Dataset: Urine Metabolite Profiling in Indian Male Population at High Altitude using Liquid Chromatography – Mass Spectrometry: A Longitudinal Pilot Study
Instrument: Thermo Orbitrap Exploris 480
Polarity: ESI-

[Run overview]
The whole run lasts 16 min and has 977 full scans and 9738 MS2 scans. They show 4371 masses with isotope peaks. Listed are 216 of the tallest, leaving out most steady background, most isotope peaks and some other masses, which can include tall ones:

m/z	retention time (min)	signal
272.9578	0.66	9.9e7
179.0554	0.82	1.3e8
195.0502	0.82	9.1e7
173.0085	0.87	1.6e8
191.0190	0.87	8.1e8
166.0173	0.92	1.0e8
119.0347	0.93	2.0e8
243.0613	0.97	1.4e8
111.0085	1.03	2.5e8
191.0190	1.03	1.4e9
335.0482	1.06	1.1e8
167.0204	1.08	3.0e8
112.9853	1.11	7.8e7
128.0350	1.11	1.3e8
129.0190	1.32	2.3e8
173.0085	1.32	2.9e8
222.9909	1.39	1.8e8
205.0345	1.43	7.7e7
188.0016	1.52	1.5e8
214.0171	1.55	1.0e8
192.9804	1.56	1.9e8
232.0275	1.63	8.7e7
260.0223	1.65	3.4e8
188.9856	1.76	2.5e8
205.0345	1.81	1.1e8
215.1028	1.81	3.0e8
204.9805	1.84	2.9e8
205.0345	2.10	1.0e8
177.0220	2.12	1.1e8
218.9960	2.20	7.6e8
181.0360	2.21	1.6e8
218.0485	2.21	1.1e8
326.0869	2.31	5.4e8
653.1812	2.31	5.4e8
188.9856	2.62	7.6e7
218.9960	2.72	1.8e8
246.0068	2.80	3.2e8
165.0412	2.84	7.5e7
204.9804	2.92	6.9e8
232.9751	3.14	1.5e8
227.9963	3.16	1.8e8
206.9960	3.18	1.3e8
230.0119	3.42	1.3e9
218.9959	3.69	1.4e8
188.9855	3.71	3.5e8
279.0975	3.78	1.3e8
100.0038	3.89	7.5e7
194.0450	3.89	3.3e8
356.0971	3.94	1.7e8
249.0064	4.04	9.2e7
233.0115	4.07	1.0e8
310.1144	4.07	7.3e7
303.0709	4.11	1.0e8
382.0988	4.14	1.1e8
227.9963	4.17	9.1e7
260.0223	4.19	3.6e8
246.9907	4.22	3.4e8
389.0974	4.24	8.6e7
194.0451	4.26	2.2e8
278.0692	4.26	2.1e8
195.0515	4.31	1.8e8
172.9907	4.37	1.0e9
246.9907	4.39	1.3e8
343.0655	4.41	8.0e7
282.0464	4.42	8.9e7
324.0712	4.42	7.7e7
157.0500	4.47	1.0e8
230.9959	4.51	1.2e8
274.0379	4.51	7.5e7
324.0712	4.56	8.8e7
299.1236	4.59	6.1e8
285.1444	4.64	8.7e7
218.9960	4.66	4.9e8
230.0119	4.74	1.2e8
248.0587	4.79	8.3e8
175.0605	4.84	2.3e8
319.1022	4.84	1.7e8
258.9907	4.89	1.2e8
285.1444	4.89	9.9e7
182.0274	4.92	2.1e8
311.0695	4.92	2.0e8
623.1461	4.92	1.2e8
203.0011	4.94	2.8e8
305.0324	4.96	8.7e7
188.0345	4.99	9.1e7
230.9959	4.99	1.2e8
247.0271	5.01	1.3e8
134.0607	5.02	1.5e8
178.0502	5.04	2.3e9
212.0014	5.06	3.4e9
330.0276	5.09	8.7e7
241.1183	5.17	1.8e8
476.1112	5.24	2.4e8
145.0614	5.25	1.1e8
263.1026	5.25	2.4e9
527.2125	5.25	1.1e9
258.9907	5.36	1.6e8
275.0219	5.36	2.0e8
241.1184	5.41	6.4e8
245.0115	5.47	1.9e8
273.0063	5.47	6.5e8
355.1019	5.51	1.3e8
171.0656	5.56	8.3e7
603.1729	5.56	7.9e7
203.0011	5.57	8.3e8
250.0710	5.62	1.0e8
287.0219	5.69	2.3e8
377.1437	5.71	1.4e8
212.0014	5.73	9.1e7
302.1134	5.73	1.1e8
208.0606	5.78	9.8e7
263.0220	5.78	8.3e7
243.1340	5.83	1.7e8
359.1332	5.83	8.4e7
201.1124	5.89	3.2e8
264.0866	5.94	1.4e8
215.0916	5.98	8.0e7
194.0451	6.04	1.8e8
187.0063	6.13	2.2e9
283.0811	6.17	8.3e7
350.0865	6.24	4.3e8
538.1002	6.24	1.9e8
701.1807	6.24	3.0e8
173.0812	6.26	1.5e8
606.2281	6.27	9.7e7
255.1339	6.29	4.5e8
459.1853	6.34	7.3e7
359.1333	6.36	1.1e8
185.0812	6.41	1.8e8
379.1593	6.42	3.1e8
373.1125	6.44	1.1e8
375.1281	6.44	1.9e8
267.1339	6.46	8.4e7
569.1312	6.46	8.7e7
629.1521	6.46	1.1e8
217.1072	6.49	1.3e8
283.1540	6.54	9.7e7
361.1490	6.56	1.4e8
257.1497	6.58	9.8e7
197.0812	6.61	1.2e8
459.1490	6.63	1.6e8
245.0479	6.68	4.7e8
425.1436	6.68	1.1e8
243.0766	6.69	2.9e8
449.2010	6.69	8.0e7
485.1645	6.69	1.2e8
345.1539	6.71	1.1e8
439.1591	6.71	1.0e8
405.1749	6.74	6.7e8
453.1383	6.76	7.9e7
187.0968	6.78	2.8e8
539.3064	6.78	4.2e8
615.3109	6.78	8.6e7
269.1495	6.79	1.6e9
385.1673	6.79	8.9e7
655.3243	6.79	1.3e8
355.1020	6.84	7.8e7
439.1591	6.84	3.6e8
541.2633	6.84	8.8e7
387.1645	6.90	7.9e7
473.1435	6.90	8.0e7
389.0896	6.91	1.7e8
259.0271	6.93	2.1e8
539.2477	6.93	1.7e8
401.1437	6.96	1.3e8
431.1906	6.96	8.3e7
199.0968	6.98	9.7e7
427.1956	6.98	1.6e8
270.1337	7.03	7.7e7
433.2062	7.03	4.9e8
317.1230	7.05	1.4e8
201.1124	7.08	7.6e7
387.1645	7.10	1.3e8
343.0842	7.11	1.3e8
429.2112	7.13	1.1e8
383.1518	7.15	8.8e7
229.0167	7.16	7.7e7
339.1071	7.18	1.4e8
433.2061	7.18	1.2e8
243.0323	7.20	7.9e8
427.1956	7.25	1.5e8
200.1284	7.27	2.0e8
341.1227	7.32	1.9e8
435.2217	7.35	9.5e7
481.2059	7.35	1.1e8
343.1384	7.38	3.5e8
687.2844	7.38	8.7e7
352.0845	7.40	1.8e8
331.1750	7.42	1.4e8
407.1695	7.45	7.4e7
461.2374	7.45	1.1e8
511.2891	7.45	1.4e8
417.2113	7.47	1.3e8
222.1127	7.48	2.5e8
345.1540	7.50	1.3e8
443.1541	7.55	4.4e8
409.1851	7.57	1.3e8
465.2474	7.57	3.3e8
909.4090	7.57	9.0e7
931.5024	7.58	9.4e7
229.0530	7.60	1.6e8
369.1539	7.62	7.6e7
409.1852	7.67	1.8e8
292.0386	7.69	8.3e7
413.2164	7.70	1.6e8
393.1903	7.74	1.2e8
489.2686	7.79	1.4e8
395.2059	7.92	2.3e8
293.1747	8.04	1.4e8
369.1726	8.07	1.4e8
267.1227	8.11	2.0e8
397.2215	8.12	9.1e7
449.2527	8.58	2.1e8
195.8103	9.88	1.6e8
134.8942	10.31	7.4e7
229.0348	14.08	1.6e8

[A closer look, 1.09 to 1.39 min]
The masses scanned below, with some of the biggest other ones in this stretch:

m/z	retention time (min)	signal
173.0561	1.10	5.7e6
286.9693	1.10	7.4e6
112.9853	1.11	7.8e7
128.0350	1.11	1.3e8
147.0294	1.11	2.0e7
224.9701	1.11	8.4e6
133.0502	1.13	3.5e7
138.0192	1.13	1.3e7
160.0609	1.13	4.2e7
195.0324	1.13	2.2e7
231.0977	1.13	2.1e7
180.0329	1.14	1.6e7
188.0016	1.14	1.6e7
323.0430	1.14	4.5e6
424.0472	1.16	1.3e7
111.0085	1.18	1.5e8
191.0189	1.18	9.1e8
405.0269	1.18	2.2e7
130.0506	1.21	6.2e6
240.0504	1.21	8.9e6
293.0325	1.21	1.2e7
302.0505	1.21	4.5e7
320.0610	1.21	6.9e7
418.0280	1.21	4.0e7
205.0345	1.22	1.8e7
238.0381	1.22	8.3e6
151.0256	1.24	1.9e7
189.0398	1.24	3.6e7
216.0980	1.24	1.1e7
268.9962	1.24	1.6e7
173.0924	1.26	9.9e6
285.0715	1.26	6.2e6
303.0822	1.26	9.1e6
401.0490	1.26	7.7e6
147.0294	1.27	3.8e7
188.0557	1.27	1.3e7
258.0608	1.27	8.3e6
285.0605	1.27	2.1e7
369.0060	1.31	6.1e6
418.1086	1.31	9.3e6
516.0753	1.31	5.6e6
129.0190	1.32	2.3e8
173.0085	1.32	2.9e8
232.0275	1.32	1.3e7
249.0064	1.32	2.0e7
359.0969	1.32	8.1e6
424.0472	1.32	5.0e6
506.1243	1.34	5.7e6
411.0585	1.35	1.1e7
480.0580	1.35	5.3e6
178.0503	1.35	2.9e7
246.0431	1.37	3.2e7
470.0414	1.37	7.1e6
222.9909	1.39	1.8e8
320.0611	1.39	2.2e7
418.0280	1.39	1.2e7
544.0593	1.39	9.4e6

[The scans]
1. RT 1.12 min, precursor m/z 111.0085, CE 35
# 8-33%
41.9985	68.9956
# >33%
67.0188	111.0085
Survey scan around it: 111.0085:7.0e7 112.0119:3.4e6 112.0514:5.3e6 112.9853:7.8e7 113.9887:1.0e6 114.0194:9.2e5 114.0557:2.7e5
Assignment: Likely formula C5H4O3 ([M-H]-, ion C5H3O3-). This scan alone may not settle the call. Estimated probability 0.73.
Peak formulas, by exact mass: 111.0085 C5H3O3- (precursor); 67.0188 C4H3O- (loss of CO2)
Structure candidates for C5H4O3 [M-H]-, most likely first: 3-Furoic acid, O=C(O)c1ccoc1 (0.27); 2-Furoic acid, O=C(O)c1ccco1 (0.04); none of these (0.69)

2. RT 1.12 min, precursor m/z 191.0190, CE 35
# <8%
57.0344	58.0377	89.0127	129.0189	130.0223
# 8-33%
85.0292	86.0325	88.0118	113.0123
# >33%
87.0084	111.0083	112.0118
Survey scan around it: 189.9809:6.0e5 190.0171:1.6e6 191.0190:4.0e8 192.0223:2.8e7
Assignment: Composition C6H7O7-; not identified further. Much of the strong signal is not assigned to this ion.

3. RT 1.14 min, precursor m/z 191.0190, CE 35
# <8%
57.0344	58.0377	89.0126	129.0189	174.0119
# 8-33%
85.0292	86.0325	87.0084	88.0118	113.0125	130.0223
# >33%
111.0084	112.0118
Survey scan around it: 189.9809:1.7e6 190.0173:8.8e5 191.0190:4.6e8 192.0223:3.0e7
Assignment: Composition C6H7O7-; not identified further. Much of the strong signal is not assigned to this ion.

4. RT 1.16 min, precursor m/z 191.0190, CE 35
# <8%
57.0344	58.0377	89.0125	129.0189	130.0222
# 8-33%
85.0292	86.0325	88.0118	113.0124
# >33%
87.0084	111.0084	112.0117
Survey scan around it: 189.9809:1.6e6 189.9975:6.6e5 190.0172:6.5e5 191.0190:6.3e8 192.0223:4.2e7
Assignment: Composition C6H7O7-; not identified further. Much of the strong signal is not assigned to this ion.

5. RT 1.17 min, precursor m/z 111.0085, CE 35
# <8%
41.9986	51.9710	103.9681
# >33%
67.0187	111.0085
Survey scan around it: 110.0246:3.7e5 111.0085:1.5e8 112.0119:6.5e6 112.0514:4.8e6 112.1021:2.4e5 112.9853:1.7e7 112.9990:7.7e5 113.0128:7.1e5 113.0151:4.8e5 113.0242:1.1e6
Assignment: Appears at about the same time as scan 2, which has this ion among its fragments, so it may be a piece formed before the scan. From this scan alone: Composition C5H3O3-; not identified further. Possibly formed in the source. Estimated probability 1.00.
Peak formulas, by exact mass: 111.0085 C5H3O3- (precursor); 67.0187 C4H3O- (loss of CO2)

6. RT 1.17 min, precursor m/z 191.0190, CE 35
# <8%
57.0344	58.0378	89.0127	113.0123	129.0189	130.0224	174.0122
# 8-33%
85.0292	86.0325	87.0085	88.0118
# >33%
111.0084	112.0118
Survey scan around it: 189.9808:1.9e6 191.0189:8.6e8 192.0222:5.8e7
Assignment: Composition C6H7O7-; not identified further. Much of the strong signal is not assigned to this ion.

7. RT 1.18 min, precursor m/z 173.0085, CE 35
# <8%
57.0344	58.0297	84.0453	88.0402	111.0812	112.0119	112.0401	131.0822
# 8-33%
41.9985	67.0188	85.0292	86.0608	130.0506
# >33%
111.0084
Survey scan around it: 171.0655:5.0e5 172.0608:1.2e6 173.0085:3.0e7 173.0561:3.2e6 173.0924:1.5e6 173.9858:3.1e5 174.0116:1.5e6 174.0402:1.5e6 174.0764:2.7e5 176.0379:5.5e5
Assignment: Likely formula C6H6O6 ([M-H]-, ion C6H5O6-). Estimated probability 0.86.
Peak formulas, by exact mass: 111.0084 C5H3O3- (loss of CH2O3); 85.0292 C4H5O2- (loss of C2O4); 67.0188 C4H3O-; 57.0344 C3H5O-
Structure candidates, most likely first: 3,4-dihydroxyhexa-2,4-dienedioic acid, O=C(O)C=C(O)C(O)=CC(=O)O as [M-H]- (0.06); Citric acid, O=C(O)CC(O)(CC(=O)O)C(=O)O as [M-H-H2O]- (0.04); none of these (0.90)

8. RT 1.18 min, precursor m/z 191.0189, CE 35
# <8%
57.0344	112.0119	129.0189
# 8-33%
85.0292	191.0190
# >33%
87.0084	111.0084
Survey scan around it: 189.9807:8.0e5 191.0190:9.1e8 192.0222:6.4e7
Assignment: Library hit: Citric acid; C6H8O7; [M-H]-; O=C(O)CC(O)(CC(=O)O)C(=O)O. Stereochemistry is not determined. Belongs to Organic acids and derivatives > Carboxylic acids and derivatives.
Peak formulas, by exact mass: 191.0190 C6H7O7- (precursor); 129.0189 C5H5O4- (loss of CH2O3); 111.0084 C5H3O3- (loss of CH4O4); 87.0084 C3H3O3-; 85.0292 C4H5O2-; 57.0344 C3H5O-

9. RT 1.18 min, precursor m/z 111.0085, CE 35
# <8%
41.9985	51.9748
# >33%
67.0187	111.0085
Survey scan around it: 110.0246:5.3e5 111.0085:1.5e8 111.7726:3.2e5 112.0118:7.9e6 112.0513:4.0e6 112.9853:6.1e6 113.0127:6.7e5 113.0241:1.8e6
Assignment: Elutes with scan 8, whose fragments include this mass, so it may be a piece broken off in the ion source. Going by this scan only: Composition C5H3O3-; not identified further. Possibly formed in the source. Estimated probability 1.00.
Peak formulas, by exact mass: 111.0085 C5H3O3- (precursor); 67.0187 C4H3O- (loss of CO2)

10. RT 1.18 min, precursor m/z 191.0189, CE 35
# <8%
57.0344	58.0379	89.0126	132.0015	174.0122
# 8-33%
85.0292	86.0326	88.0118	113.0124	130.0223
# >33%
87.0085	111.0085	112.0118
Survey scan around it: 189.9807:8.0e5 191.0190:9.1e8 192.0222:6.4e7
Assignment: Composition C6H7O7-; not identified further. Much of the strong signal is not assigned to this ion.

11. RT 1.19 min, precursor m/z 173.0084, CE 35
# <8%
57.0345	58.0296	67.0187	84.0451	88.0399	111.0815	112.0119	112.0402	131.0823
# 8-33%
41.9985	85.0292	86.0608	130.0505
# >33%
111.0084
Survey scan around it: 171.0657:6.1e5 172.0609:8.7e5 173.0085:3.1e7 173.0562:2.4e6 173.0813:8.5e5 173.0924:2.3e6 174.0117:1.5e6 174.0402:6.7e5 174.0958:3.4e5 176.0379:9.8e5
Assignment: Likely formula C6H6O6 ([M-H]-, ion C6H5O6-). Estimated probability 0.86.
Peak formulas, by exact mass: 111.0084 C5H3O3- (loss of CH2O3); 85.0292 C4H5O2- (loss of C2O4); 67.0187 C4H3O-; 57.0345 C3H5O-
Structure candidates, most likely first: 3,4-dihydroxyhexa-2,4-dienedioic acid, O=C(O)C=C(O)C(O)=CC(=O)O as [M-H]- (0.06); Citric acid, O=C(O)CC(O)(CC(=O)O)C(=O)O as [M-H-H2O]- (0.04); none of these (0.90)

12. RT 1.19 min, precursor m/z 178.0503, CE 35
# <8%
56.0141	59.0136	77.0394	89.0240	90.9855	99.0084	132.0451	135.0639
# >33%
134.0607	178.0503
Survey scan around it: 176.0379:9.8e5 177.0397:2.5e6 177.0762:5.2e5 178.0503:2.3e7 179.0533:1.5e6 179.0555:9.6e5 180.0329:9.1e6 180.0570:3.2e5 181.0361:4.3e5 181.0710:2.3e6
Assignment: Composition C9H8NO3-; not identified further. Estimated probability 1.00.
Peak formulas, by exact mass: 178.0503 C9H8NO3- (precursor); 134.0607 C8H8NO- (loss of CO2); 59.0136 C2H3O2-

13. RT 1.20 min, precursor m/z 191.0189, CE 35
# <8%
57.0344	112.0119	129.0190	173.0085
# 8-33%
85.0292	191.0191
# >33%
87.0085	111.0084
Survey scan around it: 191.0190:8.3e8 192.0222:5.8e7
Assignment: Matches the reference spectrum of Citric acid. Formula C6H8O7, ion [M-H]-, structure O=C(O)CC(O)(CC(=O)O)C(=O)O. Belongs to Organic acids and derivatives / Carboxylic acids and derivatives.
Peak formulas, by exact mass: 191.0191 C6H7O7- (precursor); 173.0085 C6H5O6- (loss of H2O); 129.0190 C5H5O4- (loss of CH2O3); 111.0084 C5H3O3- (loss of CH4O4); 87.0085 C3H3O3-; 85.0292 C4H5O2-; 57.0344 C3H5O-

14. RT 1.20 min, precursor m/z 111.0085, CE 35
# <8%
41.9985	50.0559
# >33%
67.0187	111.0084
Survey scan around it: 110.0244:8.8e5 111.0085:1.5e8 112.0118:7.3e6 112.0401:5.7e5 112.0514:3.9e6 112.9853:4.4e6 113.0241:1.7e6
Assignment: Comes out with scan 8, whose fragments include this mass, so it may be a piece broken off in the ion source. Without that clue: Composition C5H3O3-; not identified further. Possibly formed in the source. Estimated probability 1.00.
Peak formulas, by exact mass: 111.0084 C5H3O3- (precursor); 67.0187 C4H3O- (loss of CO2)

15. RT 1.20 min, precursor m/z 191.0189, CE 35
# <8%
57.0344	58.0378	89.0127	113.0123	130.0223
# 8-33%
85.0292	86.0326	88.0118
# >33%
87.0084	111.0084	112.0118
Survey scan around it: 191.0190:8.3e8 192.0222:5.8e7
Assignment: Composition C6H7O7-; not identified further. Much of the strong signal is not assigned to this ion.

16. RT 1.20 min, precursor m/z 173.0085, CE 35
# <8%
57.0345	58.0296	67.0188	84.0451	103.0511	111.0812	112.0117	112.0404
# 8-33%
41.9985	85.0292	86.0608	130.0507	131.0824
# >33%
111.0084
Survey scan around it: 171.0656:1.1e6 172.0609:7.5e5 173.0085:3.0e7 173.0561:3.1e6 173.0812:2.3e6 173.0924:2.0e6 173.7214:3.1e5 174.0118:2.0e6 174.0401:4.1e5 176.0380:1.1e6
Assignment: Likely formula C6H6O6 ([M-H]-, ion C6H5O6-). Estimated probability 0.86.
Peak formulas, by exact mass: 111.0084 C5H3O3- (loss of CH2O3); 85.0292 C4H5O2- (loss of C2O4); 67.0188 C4H3O-; 57.0345 C3H5O-
Structure candidates, most likely first: 3,4-dihydroxyhexa-2,4-dienedioic acid, O=C(O)C=C(O)C(O)=CC(=O)O as [M-H]- (0.06); Citric acid, O=C(O)CC(O)(CC(=O)O)C(=O)O as [M-H-H2O]- (0.04); none of these (0.90)

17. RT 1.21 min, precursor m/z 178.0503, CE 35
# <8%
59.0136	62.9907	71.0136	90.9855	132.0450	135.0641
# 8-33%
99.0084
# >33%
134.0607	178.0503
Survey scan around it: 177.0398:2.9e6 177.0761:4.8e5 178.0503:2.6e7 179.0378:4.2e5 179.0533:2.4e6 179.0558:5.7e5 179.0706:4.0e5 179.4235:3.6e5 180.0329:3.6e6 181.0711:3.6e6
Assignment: Composition C9H8NO3-; not identified further. Estimated probability 1.00.
Peak formulas, by exact mass: 178.0503 C9H8NO3- (precursor); 134.0607 C8H8NO- (loss of CO2); 99.0084 C4H3O3- (loss of C5H5N); 59.0136 C2H3O2-

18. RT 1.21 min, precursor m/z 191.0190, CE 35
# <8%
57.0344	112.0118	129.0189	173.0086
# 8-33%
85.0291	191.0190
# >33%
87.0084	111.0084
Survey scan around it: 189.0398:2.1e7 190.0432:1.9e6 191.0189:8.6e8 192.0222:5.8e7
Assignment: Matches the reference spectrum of Citric acid. Formula C6H8O7, ion [M-H]-, structure C(O)(CC(=O)O)(CC(=O)O)C(=O)O. Class: Organic acids and derivatives / Carboxylic acids and derivatives.
Peak formulas, by exact mass: 191.0190 C6H7O7- (precursor); 173.0086 C6H5O6- (loss of H2O); 129.0189 C5H5O4- (loss of CH2O3); 111.0084 C5H3O3- (loss of CH4O4); 87.0084 C3H3O3-; 85.0291 C4H5O2-; 57.0344 C3H5O-

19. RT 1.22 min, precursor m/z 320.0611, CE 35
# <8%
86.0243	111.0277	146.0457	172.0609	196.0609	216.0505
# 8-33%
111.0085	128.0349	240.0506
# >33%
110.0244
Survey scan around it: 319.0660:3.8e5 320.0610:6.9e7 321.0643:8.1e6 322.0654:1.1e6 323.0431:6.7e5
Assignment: Likely formula C11H15NO10 ([M-H]-, ion C11H14NO10-). Estimated probability 1.00. Likely class: Carboxylic acids and derivatives.
Peak formulas, by exact mass: 240.0506 C10H10NO6- (loss of CH4O4); 216.0505 C8H10NO6-; 196.0609 C9H10NO4-; 172.0609 C7H10NO4-; 128.0349 C5H6NO3-; 111.0085 C5H3O3-; 110.0244 C5H4NO2-
Structure candidates for C11H15NO10 [M-H]-, most likely first: O=C(O)CCC(NC(=O)CC(O)(CC(=O)O)C(=O)O)C(=O)O (0.47); O=C(O)CCC(NC(=O)C(O)(CC(=O)O)CC(=O)O)C(=O)O (0.30); none of these (0.23)

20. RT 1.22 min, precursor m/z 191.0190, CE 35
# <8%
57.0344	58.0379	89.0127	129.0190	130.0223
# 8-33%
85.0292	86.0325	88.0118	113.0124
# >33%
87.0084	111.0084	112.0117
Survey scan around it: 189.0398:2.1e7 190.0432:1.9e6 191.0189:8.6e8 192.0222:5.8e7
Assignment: Composition C6H7O7-; not identified further. Much of the strong signal is not assigned to this ion.

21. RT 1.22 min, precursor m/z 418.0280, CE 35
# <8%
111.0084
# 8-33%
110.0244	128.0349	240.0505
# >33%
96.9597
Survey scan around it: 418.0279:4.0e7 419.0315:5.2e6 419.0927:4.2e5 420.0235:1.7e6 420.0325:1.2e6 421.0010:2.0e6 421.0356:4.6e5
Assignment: Likely formula C11H17NO14S ([M-H]-, ion C11H16NO14S-). Estimated probability 0.79. Likely class: Carboxylic acids and derivatives.
Peak formulas, by exact mass: 240.0505 C10H10NO6-; 128.0349 C5H6NO3-; 110.0244 C5H4NO2-; 96.9597 HO4S-
Structure candidates for C11H17NO14S [M-H]-, most likely first: O=C(O)CCC(NC(=O)C(O)C(OS(=O)(=O)O)C(O)C(O)C(=O)O)C(=O)O (in silico) (0.08); O=C(O)CCC(NC(=O)C(O)C(O)C(OS(=O)(=O)O)C(O)C(=O)O)C(=O)O (in silico) (0.06); O=C(O)CCC(NC(=O)C(OS(=O)(=O)O)C(O)C(O)C(O)C(=O)O)C(=O)O (in silico) (0.04); none of these (0.82)

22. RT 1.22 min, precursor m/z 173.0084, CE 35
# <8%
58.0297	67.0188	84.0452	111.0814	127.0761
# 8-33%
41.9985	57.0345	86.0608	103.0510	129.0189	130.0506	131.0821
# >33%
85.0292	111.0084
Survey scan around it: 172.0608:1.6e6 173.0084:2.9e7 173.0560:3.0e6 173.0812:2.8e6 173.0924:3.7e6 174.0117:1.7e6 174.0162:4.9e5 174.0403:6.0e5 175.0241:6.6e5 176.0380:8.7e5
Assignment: Likely formula C6H6O6 ([M-H]-, ion C6H5O6-). Estimated probability 0.86.
Peak formulas, by exact mass: 129.0189 C5H5O4- (loss of CO2); 111.0084 C5H3O3- (loss of CH2O3); 85.0292 C4H5O2- (loss of C2O4); 67.0188 C4H3O-; 57.0345 C3H5O-
Structure candidates, most likely first: 3,4-dihydroxyhexa-2,4-dienedioic acid, O=C(O)C=C(O)C(O)=CC(=O)O as [M-H]- (0.06); Citric acid, O=C(O)CC(O)(CC(=O)O)C(=O)O as [M-H-H2O]- (0.04); none of these (0.90)

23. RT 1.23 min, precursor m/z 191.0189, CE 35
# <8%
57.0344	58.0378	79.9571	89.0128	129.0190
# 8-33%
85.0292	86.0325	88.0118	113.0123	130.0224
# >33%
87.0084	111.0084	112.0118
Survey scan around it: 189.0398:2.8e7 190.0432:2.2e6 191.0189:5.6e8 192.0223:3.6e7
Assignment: Composition C6H7O7-; not identified further. Much of the strong signal is not assigned to this ion.

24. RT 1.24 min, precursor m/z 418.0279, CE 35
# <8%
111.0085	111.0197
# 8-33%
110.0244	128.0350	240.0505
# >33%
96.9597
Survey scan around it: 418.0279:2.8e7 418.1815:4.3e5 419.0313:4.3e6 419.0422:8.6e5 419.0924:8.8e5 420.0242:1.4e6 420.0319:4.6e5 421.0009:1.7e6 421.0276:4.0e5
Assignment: Likely formula C11H17NO14S ([M-H]-, ion C11H16NO14S-). Estimated probability 0.79. Likely class: Carboxylic acids and derivatives.
Peak formulas, by exact mass: 240.0505 C10H10NO6-; 128.0350 C5H6NO3-; 110.0244 C5H4NO2-; 96.9597 HO4S-
Structure candidates for C11H17NO14S [M-H]-, most likely first: O=C(O)CCC(NC(=O)C(O)C(OS(=O)(=O)O)C(O)C(O)C(=O)O)C(=O)O (in silico) (0.08); O=C(O)CCC(NC(=O)C(O)C(O)C(OS(=O)(=O)O)C(O)C(=O)O)C(=O)O (in silico) (0.06); O=C(O)CCC(NC(=O)C(OS(=O)(=O)O)C(O)C(O)C(O)C(=O)O)C(=O)O (in silico) (0.04); none of these (0.82)

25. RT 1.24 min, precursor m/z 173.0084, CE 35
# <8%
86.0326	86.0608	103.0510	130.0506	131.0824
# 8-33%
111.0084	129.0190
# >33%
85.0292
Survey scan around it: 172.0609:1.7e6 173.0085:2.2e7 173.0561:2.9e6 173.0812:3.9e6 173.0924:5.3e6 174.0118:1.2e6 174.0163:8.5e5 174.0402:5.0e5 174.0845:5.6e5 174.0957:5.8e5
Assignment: Likely Aconitic acid, O=C(O)C=C(CC(=O)O)C(=O)O (C6H6O6, [M-H]-). Estimated probability 0.87. Likely class: Carboxylic acids and derivatives.
Peak formulas, by exact mass: 129.0190 C5H5O4- (loss of CO2); 111.0084 C5H3O3- (loss of CH2O3); 85.0292 C4H5O2- (loss of C2O4)
Structure candidates for C6H6O6 [M-H]-, most likely first: Aconitic acid, O=C(O)C=C(CC(=O)O)C(=O)O (0.87); none of these (0.13)

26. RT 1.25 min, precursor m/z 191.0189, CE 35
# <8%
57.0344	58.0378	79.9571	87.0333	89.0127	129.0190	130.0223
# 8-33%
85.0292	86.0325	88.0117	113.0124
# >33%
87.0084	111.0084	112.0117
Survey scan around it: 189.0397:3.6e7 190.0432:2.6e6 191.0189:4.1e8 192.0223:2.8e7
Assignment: Composition C6H7O7-; not identified further. Much of the strong signal is not assigned to this ion.

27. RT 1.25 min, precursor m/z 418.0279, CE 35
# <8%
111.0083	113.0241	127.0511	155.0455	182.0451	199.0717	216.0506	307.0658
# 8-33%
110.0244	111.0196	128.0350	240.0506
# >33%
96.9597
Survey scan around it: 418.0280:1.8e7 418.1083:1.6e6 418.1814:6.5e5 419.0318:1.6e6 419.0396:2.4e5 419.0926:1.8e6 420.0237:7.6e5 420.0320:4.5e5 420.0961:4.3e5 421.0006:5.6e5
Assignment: Likely formula C11H17NO14S ([M-H]-, ion C11H16NO14S-). Estimated probability 0.77. Likely class: Carboxylic acids and derivatives.
Peak formulas, by exact mass: 240.0506 C10H10NO6-; 128.0350 C5H6NO3-; 110.0244 C5H4NO2-; 96.9597 HO4S-
Structure candidates for C11H17NO14S [M-H]-, most likely first: O=C(O)CCC(NC(=O)C(O)C(OS(=O)(=O)O)C(O)C(O)C(=O)O)C(=O)O (in silico) (0.08); O=C(O)CCC(NC(=O)C(O)C(O)C(OS(=O)(=O)O)C(O)C(=O)O)C(=O)O (in silico) (0.06); O=C(O)CCC(NC(=O)C(OS(=O)(=O)O)C(O)C(O)C(O)C(=O)O)C(=O)O (in silico) (0.04); none of these (0.82)

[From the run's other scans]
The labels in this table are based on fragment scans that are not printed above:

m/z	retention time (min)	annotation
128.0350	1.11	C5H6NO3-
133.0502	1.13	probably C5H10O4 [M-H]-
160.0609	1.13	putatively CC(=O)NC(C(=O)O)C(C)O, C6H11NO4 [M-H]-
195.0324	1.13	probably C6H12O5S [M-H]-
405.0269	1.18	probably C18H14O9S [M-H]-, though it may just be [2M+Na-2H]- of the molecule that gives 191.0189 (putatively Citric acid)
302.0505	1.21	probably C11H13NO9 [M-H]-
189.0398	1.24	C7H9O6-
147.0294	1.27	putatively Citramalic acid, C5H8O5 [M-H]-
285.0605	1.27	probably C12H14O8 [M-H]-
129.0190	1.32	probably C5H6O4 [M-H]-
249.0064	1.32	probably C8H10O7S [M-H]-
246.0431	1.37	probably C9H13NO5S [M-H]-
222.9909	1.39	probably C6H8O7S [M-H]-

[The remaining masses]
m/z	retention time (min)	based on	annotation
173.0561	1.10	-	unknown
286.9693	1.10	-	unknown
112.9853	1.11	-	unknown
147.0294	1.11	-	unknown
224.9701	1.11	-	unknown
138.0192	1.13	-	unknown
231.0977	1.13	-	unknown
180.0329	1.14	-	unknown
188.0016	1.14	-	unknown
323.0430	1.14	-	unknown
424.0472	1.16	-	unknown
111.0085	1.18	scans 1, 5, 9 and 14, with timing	C5H3O3-, probably an in-source fragment of the molecule that gives 191.0189 (putatively Citric acid)
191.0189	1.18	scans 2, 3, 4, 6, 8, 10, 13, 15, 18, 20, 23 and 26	putatively Citric acid, C6H8O7 [M-H]-
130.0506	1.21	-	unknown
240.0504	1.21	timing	probably an in-source fragment of the molecule that gives 320.0610 (C11H15NO10)
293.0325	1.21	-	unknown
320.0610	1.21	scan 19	probably C11H15NO10 [M-H]-
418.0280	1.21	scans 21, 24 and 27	probably C11H17NO14S [M-H]-
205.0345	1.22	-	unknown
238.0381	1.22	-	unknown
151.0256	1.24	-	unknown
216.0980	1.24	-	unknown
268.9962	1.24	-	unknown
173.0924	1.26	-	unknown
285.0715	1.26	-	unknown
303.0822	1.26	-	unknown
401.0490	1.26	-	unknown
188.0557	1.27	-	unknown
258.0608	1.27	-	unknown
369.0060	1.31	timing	probably [2M+Na-2H]- of the molecule that gives 173.0085 (likely Aconitic acid)
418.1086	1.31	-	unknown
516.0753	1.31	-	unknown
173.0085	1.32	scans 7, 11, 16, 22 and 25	likely Aconitic acid, C6H6O6 [M-H]-
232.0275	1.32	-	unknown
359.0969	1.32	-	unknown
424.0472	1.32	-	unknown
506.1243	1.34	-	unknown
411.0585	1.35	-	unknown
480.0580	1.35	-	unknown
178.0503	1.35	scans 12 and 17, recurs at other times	C9H8NO3- (perhaps background, or a peak's tail)
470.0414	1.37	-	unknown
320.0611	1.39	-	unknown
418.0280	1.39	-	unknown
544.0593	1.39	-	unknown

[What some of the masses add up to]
- At 1.18 min, 2 masses probably come from one molecule, putatively Citric acid (C6H8O7): 191.0189 [M-H]- and 111.0085 fragment.
- At 1.21 min, 2 masses probably come from one molecule, C11H15NO10: 320.0610 [M-H]- and 240.0504 fragment.
- At 1.32 min, 2 masses probably come from one molecule, likely Aconitic acid (C6H6O6): 173.0085 [M-H]- and 369.0060 [2M+Na-2H]-.